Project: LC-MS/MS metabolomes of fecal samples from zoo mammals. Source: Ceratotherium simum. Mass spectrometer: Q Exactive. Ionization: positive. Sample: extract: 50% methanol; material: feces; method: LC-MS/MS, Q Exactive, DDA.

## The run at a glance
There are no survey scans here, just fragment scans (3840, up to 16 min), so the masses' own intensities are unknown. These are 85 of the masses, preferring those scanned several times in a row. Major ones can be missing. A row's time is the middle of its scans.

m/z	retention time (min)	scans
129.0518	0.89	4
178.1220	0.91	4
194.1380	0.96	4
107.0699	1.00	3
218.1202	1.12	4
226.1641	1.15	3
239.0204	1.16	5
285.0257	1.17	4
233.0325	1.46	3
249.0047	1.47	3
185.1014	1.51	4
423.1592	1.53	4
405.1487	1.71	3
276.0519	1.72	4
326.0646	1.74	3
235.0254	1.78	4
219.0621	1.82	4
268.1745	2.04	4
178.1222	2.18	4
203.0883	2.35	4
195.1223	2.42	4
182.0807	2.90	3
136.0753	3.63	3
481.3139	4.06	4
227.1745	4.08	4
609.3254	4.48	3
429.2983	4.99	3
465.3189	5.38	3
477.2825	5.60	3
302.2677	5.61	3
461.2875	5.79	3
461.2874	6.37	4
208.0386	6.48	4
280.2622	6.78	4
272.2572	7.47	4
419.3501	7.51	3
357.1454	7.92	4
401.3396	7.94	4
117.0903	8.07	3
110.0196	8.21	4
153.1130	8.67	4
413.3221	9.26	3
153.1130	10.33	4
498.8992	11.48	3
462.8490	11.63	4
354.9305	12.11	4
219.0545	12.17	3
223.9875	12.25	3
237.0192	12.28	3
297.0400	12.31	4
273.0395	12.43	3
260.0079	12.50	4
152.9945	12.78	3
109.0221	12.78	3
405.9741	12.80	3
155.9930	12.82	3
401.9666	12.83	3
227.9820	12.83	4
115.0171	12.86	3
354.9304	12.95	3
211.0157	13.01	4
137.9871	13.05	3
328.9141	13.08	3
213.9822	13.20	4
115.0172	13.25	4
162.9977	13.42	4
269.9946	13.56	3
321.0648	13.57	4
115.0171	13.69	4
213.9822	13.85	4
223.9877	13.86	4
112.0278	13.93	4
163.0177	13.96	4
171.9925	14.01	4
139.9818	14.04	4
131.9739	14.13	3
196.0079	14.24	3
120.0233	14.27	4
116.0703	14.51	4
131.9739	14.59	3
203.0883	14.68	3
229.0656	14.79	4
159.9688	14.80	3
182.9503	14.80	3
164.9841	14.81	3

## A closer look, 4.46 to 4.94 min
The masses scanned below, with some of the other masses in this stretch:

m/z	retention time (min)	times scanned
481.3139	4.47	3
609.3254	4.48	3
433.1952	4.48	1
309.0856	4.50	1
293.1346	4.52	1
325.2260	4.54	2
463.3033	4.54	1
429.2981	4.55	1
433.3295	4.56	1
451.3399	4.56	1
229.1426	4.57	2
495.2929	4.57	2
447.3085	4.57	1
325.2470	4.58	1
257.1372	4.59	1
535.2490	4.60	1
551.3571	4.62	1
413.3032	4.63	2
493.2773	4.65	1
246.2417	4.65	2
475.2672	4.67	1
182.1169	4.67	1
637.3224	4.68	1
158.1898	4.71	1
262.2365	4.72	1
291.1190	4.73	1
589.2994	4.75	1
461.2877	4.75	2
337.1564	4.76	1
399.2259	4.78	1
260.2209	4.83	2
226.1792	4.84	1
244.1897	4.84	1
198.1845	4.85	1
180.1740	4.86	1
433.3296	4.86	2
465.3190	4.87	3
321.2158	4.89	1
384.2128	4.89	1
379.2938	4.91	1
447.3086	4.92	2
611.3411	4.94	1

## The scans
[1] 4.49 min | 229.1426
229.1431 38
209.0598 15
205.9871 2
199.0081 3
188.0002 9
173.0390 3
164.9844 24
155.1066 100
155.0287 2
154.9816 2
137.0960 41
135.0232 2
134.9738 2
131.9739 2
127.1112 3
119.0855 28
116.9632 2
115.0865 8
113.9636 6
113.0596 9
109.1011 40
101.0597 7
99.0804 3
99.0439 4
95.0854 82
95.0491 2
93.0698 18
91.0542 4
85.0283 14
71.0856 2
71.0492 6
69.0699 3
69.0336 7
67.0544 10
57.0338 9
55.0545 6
Ion C12H21O4+, likely [M+H]+ of C12H20O4; structure open.
Peaks:
229.1431 C12H21O4+ (precursor)
155.1066 C9H15O2+ loss of C3H6O2
137.0960 C9H13O+ loss of C3H8O3
119.0855 C9H11+
113.0596 C6H9O2+
109.1011 C8H13+
101.0597 C5H9O2+
99.0439 C5H7O2+
95.0854 C7H11+
93.0698 C7H9+
85.0283 C4H5O2+
71.0492 C4H7O+
69.0336 C4H5O+
67.0544 C5H7+
57.0338 C3H5O+
55.0545 C4H7+

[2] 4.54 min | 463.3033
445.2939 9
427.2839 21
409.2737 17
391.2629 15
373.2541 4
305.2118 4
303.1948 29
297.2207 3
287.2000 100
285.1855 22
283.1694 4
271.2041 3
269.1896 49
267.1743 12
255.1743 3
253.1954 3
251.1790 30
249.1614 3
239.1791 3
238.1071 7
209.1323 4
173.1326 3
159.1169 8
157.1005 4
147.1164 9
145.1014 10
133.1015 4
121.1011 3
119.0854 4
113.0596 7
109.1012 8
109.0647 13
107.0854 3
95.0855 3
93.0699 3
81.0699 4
The ion is C27H43O6+.
Peaks:
445.2939 C27H41O5+ loss of H2O
427.2839 C27H39O4+ loss of 2 H2O
409.2737 C27H37O3+ loss of 3 H2O
391.2629 C27H35O2+
303.1948 C19H27O3+
287.2000 C19H27O2+
285.1855 C19H25O2+
269.1896 C19H25O+
251.1790 C19H23+
209.1323 C16H17+
159.1169 C12H15+
147.1164 C11H15+
145.1014 C11H13+
113.0596 C6H9O2+
109.1012 C8H13+
109.0647 C7H9O+
81.0699 C6H9+

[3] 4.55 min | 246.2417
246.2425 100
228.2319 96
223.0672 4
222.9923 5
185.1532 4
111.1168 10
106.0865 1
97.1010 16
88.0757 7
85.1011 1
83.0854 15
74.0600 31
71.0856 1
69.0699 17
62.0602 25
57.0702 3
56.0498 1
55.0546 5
Level 3: related to the [M+H]+ ion of N-(10-hydroxy-10-methylundecyl)acetamide, CC(=O)NCCCCCCCCCC(C)(C)O, with +H2 (+2.0157 Da). That gives C14H31NO2 ([M+H]+). The scaffold is a hypothesis.
Peaks:
246.2425 C14H32NO2+ (precursor)
228.2319 C14H30NO+ loss of H2O
111.1168 C8H15+
97.1010 C7H13+
85.1011 C6H13+
83.0854 C6H11+
74.0600 C3H8NO+
71.0856 C5H11+
69.0699 C5H9+
62.0602 C2H8NO+
57.0702 C4H9+
55.0546 C4H7+

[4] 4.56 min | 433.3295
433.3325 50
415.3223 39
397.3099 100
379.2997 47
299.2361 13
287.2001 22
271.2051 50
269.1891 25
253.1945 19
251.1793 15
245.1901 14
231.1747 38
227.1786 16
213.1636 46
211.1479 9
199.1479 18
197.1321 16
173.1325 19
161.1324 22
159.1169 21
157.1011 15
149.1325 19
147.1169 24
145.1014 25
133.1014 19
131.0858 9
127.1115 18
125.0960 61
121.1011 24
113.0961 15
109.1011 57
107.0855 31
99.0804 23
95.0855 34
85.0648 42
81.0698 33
The ion is C27H45O4+. Class: Steroids and steroid derivatives.
Peaks:
433.3325 C27H45O4+ (precursor)
397.3099 C27H41O2+ loss of 2 H2O
379.2997 C27H39O+ loss of 3 H2O
299.2361 C21H31O+
287.2001 C19H27O2+
271.2051 C19H27O+
245.1901 C17H25O+
231.1747 C16H23O+
227.1786 C17H23+
213.1636 C16H21+
211.1479 C16H19+
199.1479 C15H19+
197.1321 C15H17+
173.1325 C13H17+
161.1324 C12H17+
159.1169 C12H15+
157.1011 C12H13+
149.1325 C11H17+
147.1169 C11H15+
145.1014 C11H13+
133.1014 C10H13+
131.0858 C10H11+
127.1115 C8H15O+
125.0960 C8H13O+
121.1011 C9H13+
113.0961 C7H13O+
109.1011 C8H13+
107.0855 C8H11+
99.0804 C6H11O+
95.0855 C7H11+
85.0648 C5H9O+
81.0698 C6H9+

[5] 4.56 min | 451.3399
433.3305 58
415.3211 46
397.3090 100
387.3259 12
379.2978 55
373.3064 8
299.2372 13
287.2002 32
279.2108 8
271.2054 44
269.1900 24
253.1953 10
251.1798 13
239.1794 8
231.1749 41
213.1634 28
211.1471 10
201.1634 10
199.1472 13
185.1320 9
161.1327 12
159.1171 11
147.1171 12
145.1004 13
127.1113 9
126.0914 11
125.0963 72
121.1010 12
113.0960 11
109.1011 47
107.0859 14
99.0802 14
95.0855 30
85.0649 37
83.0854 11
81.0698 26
The ion is C27H47O5+. Class: Steroids and steroid derivatives.
Peaks:
433.3305 C27H45O4+ loss of H2O
415.3211 C27H43O3+ loss of 2 H2O
397.3090 C27H41O2+ loss of 3 H2O
387.3259 C26H43O2+ loss of CH2O2 + H2O
239.1794 C18H23+
231.1749 C16H23O+
213.1634 C16H21+
211.1471 C16H19+
201.1634 C15H21+
199.1472 C15H19+
185.1320 C14H17+
161.1327 C12H17+
159.1171 C12H15+
147.1171 C11H15+
145.1004 C11H13+
127.1113 C8H15O+
125.0963 C8H13O+
121.1010 C9H13+
113.0960 C7H13O+
109.1011 C8H13+
107.0859 C8H11+
99.0802 C6H11O+
95.0855 C7H11+
85.0649 C5H9O+
83.0854 C6H11+
81.0698 C6H9+

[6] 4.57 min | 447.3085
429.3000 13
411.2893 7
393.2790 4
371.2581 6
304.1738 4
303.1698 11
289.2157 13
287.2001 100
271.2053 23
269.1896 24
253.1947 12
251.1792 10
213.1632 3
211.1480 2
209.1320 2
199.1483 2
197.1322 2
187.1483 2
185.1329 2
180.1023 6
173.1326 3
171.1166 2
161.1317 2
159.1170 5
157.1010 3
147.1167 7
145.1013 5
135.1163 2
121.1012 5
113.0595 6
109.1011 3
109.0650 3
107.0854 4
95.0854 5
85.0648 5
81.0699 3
The ion is C27H43O5+. Class: Steroids and steroid derivatives.
Peaks:
429.3000 C27H41O4+ loss of H2O
411.2893 C27H39O3+ loss of 2 H2O
393.2790 C27H37O2+ loss of 3 H2O
371.2581 C24H35O3+ loss of C3H8O2
289.2157 C19H29O2+
287.2001 C19H27O2+
271.2053 C19H27O+
269.1896 C19H25O+
253.1947 C19H25+
159.1170 C12H15+
147.1167 C11H15+
145.1013 C11H13+
121.1012 C9H13+
113.0595 C6H9O2+
107.0854 C8H11+
95.0854 C7H11+
85.0648 C5H9O+

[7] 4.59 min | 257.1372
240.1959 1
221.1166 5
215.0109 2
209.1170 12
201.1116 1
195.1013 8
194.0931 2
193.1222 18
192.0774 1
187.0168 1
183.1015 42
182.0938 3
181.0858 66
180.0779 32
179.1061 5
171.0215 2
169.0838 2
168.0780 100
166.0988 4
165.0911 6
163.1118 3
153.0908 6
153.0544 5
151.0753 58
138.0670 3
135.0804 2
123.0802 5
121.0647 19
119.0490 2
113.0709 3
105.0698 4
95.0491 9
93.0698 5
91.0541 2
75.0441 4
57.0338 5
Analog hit: Guaifenesin | COc1ccccc1OCC(O)CO | [M+H]+ | delta +58.0419 | +C3H6O. So [M+H]+ of C13H20O5. The formula is firmer than the structure.
Peaks:
221.1166 C13H17O3+ loss of 2 H2O
209.1170 C12H17O3+ loss of CH4O2
195.1013 C11H15O3+ loss of C2H6O2
193.1222 C12H17O2+ loss of CH2O2 + H2O
183.1015 C10H15O3+ loss of C3H6O2
181.0858 C10H13O3+ loss of C3H8O2
180.0779 C10H12O3+•
179.1061 C11H15O2+ loss of C2H6O3
168.0780 C9H12O3+•
165.0911 C10H13O2+ loss of C3H8O3
163.1118 C11H15O+ loss of C2H6O4
153.0908 C9H13O2+
151.0753 C9H11O2+
135.0804 C9H11O+
123.0802 C8H11O+
121.0647 C8H9O+
119.0490 C8H7O+
105.0698 C8H9+
95.0491 C6H7O+
93.0698 C7H9+
91.0541 C7H7+
75.0441 C3H7O2+
57.0338 C3H5O+

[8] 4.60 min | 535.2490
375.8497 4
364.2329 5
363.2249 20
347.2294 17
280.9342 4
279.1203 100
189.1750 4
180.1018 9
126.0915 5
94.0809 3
Comes out with scan 7, and together they fit one molecule, C13H20O5, as [M+H]+ there and [2M+Na]+ here. From this scan alone: No confident match or formula.

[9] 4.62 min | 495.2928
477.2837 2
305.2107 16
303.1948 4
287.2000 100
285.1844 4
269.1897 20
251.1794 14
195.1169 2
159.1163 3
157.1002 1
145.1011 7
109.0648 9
Tentative composition C27H43O8+.
Peaks:
305.2107 C19H29O3+
287.2000 C19H27O2+
269.1897 C19H25O+
251.1794 C19H23+
145.1011 C11H13+
109.0648 C7H9O+

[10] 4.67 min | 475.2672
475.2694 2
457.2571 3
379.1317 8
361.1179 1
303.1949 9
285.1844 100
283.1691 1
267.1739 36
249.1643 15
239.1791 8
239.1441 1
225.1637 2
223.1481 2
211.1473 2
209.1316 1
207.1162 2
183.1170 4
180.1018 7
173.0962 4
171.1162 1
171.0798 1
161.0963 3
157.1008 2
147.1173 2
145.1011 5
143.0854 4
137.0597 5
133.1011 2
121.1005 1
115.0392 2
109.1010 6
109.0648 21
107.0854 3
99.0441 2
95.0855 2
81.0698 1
Tentative composition C27H39O7+.
Peaks:
475.2694 C27H39O7+ (precursor)
303.1949 C19H27O3+
285.1844 C19H25O2+
267.1739 C19H23O+
249.1643 C19H21+
239.1791 C18H23+
173.0962 C12H13O+
145.1011 C11H13+
137.0597 C8H9O2+
109.1010 C8H13+
109.0648 C7H9O+

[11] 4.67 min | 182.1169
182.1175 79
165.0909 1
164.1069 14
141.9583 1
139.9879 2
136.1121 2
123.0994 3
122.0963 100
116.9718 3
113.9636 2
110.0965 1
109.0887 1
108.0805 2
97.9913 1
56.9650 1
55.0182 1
The ion is C10H16NO2+.
Peaks:
182.1175 C10H16NO2+ (precursor)
164.1069 C10H14NO+ loss of H2O
122.0963 C8H12N+ loss of C2H4O2

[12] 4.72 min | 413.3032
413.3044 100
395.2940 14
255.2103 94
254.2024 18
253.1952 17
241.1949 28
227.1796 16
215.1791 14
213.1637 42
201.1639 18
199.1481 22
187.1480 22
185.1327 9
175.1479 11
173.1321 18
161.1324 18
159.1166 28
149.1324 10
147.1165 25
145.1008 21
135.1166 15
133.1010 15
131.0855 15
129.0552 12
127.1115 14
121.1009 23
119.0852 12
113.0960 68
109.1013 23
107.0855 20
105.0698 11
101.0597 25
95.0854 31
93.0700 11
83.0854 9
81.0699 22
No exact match. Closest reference: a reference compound, CC(C=CC(=O)O)C1CCC2C3C(O)CC4CC(O)CCC4(C)C3CCC12C ([M+H-2H2O]+ 355.2632), shifted by +58.0419 (+C3H6O). That gives C27H41O3+. The scaffold is a hypothesis.
Peaks:
413.3044 C27H41O3+ (precursor)
395.2940 C27H39O2+ loss of H2O
255.2103 C19H27+
253.1952 C19H25+
241.1949 C18H25+
227.1796 C17H23+
215.1791 C16H23+
213.1637 C16H21+
201.1639 C15H21+
199.1481 C15H19+
187.1480 C14H19+
185.1327 C14H17+
175.1479 C13H19+
173.1321 C13H17+
161.1324 C12H17+
159.1166 C12H15+
149.1324 C11H17+
147.1165 C11H15+
145.1008 C11H13+
135.1166 C10H15+
133.1010 C10H13+
131.0855 C10H11+
121.1009 C9H13+
119.0852 C9H11+
109.1013 C8H13+
107.0855 C8H11+
105.0698 C8H9+
95.0854 C7H11+

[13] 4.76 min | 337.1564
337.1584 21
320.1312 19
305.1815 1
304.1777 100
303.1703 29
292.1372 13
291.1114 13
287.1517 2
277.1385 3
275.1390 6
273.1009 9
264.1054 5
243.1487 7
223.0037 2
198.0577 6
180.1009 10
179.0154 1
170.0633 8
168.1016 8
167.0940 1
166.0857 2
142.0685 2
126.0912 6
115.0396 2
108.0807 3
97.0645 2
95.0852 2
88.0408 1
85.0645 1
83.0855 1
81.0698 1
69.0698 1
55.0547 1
C17H25N2O3S+ fits the precursor's mass; [M+H]+ of C17H24N2O3S. Structure not assigned.
Peaks:
337.1584 C17H25N2O3S+ (precursor)
320.1312 C17H22NO3S+ loss of NH3
304.1777 C17H24N2O3+•
303.1703 C17H23N2O3+ loss of H2S
292.1372 C16H22NO2S+ loss of CH3NO
275.1390 C15H19N2O3+ loss of C2H6S
264.1054 C14H18NO2S+ loss of C3H7NO
243.1487 C15H19N2O+ loss of C2H6O2S
198.0577 C9H12NO2S+
180.1009 C10H14NO2+
170.0633 C8H12NOS+
168.1016 C9H14NO2+
126.0912 C7H12NO+

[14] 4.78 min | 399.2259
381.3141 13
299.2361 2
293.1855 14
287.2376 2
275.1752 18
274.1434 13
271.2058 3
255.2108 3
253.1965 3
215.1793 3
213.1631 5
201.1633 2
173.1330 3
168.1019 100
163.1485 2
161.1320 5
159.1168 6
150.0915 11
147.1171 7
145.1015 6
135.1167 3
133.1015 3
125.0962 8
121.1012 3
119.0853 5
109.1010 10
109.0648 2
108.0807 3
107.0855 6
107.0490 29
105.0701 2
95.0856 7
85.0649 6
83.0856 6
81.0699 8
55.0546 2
Ranked ion formulas (unconfirmed): C23H31N2O4+, score 0.64. The first would be C23H30N2O4 as [M+H]+. If C23H31N2O4+: assigned product ions: 293.1855 C16H25N2O3+, 275.1752 C16H23N2O2+, 274.1434 C16H20NO3+, 213.1631 C16H21+, 168.1019 C9H14NO2+, 161.1320 C12H17+, 159.1168 C12H15+, 150.0915 C9H12NO+, 147.1171 C11H15+, 145.1015 C11H13+, 125.0962 C8H13O+, 119.0853 C9H11+, 109.1010 C8H13+, 107.0855 C8H11+, 107.0490 C7H7O+, 95.0856 C7H11+, 85.0649 C5H9O+, 83.0856 C6H11+, 81.0699 C6H9+.

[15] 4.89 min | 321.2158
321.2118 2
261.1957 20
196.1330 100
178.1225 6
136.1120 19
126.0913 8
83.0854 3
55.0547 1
Tentative composition C18H29N2O3+.
Peaks:
261.1957 C16H25N2O+ loss of C2H4O2
196.1330 C11H18NO2+
178.1225 C11H16NO+
136.1120 C9H14N+
126.0913 C7H12NO+

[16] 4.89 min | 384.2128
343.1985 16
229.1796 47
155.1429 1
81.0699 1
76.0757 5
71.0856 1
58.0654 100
[M+Na]+ of C21H31NO4; best candidate, uncertain: Furethidine, CCOC(=O)C1(c2ccccc2)CCN(CCOCC2CCCO2)CC1.
Candidates for C21H31NO4 [M+Na]+, with the chance of each:
Furethidine, CCOC(=O)C1(c2ccccc2)CCN(CCOCC2CCCO2)CC1 0.53
other 0.47
Peaks:
229.1796 C13H25O3+
76.0757 C3H10NO+
58.0654 C3H8N+

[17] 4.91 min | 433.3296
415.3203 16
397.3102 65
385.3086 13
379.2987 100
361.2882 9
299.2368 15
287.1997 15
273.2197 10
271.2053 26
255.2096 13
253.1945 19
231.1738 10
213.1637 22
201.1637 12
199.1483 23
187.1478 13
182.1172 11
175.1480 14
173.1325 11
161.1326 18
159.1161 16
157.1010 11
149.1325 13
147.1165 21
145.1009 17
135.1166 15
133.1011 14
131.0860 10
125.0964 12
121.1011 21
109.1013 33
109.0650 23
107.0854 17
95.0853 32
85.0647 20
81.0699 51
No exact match. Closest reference: 5beta-Bufol, CC(CCCC(C)(O)CO)C1CCC2C3C(O)CC4CC(O)CCC4(C)C3CC(O)C12C ([M+H-H2O]+ 435.3469), shifted by -2.0157 (-H2). That gives C27H45O4+. The link is tentative.
Peaks:
415.3203 C27H43O3+ loss of H2O
397.3102 C27H41O2+ loss of 2 H2O
379.2987 C27H39O+ loss of 3 H2O
361.2882 C27H37+
299.2368 C21H31O+
271.2053 C19H27O+
255.2096 C19H27+
231.1738 C16H23O+
213.1637 C16H21+
201.1637 C15H21+
199.1483 C15H19+
187.1478 C14H19+
175.1480 C13H19+
173.1325 C13H17+
161.1326 C12H17+
159.1161 C12H15+
157.1010 C12H13+
149.1325 C11H17+
147.1165 C11H15+
145.1009 C11H13+
135.1166 C10H15+
133.1011 C10H13+
131.0860 C10H11+
121.1011 C9H13+
109.1013 C8H13+
107.0854 C8H11+
95.0853 C7H11+

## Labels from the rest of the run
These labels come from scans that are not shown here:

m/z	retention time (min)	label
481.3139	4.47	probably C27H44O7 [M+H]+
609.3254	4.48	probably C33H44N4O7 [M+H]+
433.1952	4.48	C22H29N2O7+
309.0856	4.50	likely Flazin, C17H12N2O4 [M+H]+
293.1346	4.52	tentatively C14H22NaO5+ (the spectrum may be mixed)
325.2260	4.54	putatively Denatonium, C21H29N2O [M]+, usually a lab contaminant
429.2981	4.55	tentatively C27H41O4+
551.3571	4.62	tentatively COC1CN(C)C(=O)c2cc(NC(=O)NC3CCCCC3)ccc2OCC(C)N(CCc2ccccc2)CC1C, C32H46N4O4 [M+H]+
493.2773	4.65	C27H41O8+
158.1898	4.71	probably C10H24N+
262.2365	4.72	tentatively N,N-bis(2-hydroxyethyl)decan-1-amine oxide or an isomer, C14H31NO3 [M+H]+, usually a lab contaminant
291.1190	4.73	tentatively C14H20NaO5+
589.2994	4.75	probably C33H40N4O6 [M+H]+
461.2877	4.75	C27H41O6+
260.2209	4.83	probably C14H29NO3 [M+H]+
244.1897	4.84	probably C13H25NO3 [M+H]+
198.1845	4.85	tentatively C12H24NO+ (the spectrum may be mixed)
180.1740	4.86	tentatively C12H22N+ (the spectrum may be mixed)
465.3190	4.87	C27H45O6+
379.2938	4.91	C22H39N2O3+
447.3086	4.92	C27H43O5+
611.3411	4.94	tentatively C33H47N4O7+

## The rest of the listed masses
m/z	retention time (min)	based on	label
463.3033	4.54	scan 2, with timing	probably [M+H-H2O]+ of the molecule that gives 481.3139 (C27H44O7)
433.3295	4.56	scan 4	C27H45O4+
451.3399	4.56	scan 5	C27H47O5+
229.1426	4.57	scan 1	probably C12H20O4 [M+H]+
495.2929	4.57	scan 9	tentatively C27H43O8+
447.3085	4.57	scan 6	C27H43O5+
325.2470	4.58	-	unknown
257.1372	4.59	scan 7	probably C13H20O5 [M+H]+
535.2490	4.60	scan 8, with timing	probably [2M+Na]+ of the molecule that gives 257.1372 (C13H20O5)
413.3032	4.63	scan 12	C27H41O3+
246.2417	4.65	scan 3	probably C14H31NO2 [M+H]+
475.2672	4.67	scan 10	tentatively C27H39O7+
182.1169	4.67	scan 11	C10H16NO2+
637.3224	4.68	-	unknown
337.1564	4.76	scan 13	probably C17H24N2O3S [M+H]+
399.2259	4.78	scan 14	unknown
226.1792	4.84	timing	probably [M+H-H2O]+ of the molecule that gives 244.1897 (C13H25NO3)
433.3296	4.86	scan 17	C27H45O4+
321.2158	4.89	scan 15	tentatively C18H29N2O3+
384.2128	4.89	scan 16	tentatively Furethidine, C21H31NO4 [M+Na]+

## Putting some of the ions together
- At 4.47 min, 2 masses probably come from one molecule, C27H44O7: 481.3139 [M+H]+ and 463.3033 [M+H-H2O]+.
- At 4.59 min, 2 masses probably come from one molecule, C13H20O5: 257.1372 [M+H]+ and 535.2490 [2M+Na]+.
- At 4.84 min, 2 masses probably come from one molecule, C13H25NO3: 244.1897 [M+H]+ and 226.1792 [M+H-H2O]+.